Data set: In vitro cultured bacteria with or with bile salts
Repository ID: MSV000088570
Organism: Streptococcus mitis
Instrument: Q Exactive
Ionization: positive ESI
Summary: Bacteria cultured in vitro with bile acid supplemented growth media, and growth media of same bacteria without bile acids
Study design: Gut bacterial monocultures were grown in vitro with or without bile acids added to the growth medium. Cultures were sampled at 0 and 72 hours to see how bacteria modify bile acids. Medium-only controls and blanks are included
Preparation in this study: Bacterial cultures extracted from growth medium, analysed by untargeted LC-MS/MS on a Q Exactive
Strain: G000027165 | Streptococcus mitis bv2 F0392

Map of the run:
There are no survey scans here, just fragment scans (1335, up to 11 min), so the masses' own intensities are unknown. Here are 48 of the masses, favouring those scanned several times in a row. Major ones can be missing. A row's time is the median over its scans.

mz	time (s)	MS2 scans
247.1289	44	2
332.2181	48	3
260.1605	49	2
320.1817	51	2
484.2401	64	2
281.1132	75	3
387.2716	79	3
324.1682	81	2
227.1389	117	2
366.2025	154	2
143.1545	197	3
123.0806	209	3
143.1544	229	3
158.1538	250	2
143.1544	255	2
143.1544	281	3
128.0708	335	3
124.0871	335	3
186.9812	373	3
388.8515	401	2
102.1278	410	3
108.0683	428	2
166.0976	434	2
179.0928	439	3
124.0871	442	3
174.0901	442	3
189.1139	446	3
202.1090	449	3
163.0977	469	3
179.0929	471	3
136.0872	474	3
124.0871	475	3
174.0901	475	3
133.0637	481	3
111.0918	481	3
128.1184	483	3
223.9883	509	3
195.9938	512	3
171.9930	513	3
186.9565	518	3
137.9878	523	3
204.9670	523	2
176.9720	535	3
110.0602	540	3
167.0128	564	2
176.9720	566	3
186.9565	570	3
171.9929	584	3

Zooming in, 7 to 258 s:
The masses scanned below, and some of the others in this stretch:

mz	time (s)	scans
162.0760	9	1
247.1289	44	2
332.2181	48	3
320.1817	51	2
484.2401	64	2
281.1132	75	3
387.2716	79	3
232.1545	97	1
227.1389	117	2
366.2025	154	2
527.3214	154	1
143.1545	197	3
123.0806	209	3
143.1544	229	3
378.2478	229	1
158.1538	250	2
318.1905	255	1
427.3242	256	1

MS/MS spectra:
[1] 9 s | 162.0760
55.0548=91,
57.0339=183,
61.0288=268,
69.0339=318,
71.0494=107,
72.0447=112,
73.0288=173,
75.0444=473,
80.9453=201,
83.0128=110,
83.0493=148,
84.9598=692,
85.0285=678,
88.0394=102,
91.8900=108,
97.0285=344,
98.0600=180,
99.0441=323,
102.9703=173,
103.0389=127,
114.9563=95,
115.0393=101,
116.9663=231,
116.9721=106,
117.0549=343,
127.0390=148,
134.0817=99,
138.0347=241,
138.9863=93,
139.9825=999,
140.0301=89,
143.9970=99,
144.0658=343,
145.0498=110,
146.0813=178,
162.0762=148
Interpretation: Mass differences fit H2O to 144.0658, H2O + NH3 to 127.0390, CH3NO to 117.0549, CH2O2 + H2O to 98.0600. Low-mass fragments fit 146.0813 C6H12NO3+, 145.0498 C6H9O4+, 144.0658 C6H10NO3+, 134.0817 C5H12NO3+, 117.0549 C5H9O3+, 115.0393 C5H7O3+, 103.0389 C4H7O3+, 99.0441 C5H7O2+, 98.0600 C5H8NO+, 88.0394 C3H6NO2+, 85.0285 C4H5O2+, 83.0493 C5H7O+, 75.0444 C3H7O2+, 73.0288 C3H5O2+, 72.0447 C3H6NO+, 71.0494 C4H7O+, 69.0339 C4H5O+, 61.0288 C2H5O2+, 57.0339 C3H5O+, 55.0548 C4H7+.

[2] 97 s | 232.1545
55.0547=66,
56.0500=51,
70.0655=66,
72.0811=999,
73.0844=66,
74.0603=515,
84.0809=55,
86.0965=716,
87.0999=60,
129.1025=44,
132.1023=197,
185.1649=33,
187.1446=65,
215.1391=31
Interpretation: The ion is C11H22NO4+. A better scan would help confirm this.
Fragment ions: 55.0547 C4H7+ (C7H15NO4 lost) | 56.0500 C3H6N+ (C8H16O4 lost) | 70.0655 C4H8N+ (C7H14O4 lost) | 72.0811 C4H10N+ (C7H12O4 lost) | 74.0603 C3H8NO+ (C8H14O3 lost) | 84.0809 C5H10N+ (C6H12O4 lost) | 86.0965 C5H12N+ (C6H10O4 lost) | 132.1023 C6H14NO2+ (C5H8O2 lost)

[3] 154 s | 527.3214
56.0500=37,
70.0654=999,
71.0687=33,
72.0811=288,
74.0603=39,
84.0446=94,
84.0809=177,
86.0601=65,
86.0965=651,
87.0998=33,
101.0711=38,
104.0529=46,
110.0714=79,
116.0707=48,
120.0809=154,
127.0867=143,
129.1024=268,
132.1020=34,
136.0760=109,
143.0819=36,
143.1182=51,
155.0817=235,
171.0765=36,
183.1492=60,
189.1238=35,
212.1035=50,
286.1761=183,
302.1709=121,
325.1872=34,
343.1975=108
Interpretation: Low-mass fragments fit 155.0817 C7H11N2O2+, 143.1182 C7H15N2O+, 136.0760 C8H10NO+, 129.1024 C6H13N2O+, 127.0867 C6H11N2O+, 120.0809 C8H10N+, 110.0714 C5H8N3+, 86.0965 C5H12N+, 86.0601 C4H8NO+, 84.0809 C5H10N+, 84.0446 C4H6NO+, 72.0811 C4H10N+, 70.0654 C4H8N+. Possible markers: 120.0809 (phenylalanine immonium), 86.0965 (leucine or isoleucine immonium), 84.0809 (lysine or pipecolate immonium).

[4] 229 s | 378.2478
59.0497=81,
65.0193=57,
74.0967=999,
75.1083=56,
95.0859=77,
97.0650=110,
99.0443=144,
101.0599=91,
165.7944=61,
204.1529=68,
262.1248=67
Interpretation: Best ion formula, uncertain: C18H36NO7+. A better scan would help confirm this.
Fragment ions: 59.0497 C3H7O+ | 95.0859 C7H11+ | 97.0650 C6H9O+ | 99.0443 C5H7O2+ | 101.0599 C5H9O2+

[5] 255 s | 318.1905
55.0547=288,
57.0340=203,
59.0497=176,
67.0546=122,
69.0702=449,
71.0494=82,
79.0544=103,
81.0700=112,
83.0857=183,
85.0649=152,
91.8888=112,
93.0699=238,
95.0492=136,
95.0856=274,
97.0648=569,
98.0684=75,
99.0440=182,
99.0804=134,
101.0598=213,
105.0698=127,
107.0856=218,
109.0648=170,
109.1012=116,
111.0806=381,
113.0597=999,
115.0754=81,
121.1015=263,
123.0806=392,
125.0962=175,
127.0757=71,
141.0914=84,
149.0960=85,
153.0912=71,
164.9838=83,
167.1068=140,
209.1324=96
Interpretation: Ion C15H28NO6+, likely [M+NH4]+ of C15H24O6; structure open.
Fragment ions: 55.0547 C4H7+ | 57.0340 C3H5O+ | 59.0497 C3H7O+ | 67.0546 C5H7+ | 69.0702 C5H9+ | 71.0494 C4H7O+ | 79.0544 C6H7+ | 81.0700 C6H9+ | 83.0857 C6H11+ | 85.0649 C5H9O+ | 93.0699 C7H9+ | 95.0492 C6H7O+ | 95.0856 C7H11+ | 97.0648 C6H9O+ | 99.0440 C5H7O2+ | 99.0804 C6H11O+ | 101.0598 C5H9O2+ | 105.0698 C8H9+ | 107.0856 C8H11+ | 109.0648 C7H9O+ | 109.1012 C8H13+ | 111.0806 C7H11O+ | 113.0597 C6H9O2+ | 115.0754 C6H11O2+ | 121.1015 C9H13+ (C6H15NO6 lost) | 123.0806 C8H11O+ (C7H17NO5 lost) | 125.0962 C8H13O+ (C7H15NO5 lost) | 127.0757 C7H11O2+ (C8H17NO4 lost) | 141.0914 C8H13O2+ (C7H15NO4 lost) | 149.0960 C10H13O+ | 153.0912 C9H13O2+ (C6H15NO4 lost) | 167.1068 C10H15O2+ (C5H13NO4 lost)

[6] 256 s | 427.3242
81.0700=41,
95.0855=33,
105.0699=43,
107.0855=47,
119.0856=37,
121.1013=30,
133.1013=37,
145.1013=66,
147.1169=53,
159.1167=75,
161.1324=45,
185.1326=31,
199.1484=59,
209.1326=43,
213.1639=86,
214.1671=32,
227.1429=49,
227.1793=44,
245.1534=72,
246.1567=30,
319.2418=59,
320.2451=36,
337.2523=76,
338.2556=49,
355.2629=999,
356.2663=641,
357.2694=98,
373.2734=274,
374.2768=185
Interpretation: Tentatively cholic acid, CC(CCC(=O)O)C1CCC2C3C(O)CC4CC(O)CCC4(C)C3CC(O)C12C or a related isomer (C24H40O5, [M+NH4]+). The selected precursor is its M+1 isotope peak.

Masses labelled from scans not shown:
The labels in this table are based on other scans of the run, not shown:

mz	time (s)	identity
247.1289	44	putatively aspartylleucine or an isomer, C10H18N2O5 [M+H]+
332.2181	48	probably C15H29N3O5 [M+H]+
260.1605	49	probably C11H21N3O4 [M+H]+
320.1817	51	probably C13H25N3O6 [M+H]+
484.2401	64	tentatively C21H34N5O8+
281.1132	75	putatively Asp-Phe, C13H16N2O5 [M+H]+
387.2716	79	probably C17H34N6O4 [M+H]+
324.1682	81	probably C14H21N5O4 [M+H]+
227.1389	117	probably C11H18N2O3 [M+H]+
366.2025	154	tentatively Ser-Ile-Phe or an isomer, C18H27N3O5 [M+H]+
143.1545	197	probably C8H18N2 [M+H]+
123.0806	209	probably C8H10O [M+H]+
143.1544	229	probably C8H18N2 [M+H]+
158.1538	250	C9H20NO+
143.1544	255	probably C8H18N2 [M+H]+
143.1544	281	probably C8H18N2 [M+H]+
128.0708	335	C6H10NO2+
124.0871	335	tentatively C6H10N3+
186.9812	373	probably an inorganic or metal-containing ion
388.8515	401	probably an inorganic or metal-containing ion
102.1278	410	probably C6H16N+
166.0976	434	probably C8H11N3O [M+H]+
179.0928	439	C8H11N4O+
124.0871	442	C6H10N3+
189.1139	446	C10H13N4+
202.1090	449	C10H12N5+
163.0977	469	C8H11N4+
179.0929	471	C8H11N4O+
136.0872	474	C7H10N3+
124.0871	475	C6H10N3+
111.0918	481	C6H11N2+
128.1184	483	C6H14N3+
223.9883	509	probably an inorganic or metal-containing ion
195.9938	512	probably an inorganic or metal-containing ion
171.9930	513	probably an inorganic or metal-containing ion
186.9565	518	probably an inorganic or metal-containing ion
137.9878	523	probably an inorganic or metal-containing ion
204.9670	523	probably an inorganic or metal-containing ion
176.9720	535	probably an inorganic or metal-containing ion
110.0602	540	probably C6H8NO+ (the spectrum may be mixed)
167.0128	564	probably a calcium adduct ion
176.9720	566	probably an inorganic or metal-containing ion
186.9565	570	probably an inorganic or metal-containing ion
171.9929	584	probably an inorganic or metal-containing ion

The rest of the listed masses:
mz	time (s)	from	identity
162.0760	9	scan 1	no label
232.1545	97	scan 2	probably C11H22NO4+
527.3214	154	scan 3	no label
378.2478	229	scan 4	tentatively C18H36NO7+
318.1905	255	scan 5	probably C15H24O6 [M+NH4]+
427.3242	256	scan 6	perhaps an isotope peak of C24H44NO5+
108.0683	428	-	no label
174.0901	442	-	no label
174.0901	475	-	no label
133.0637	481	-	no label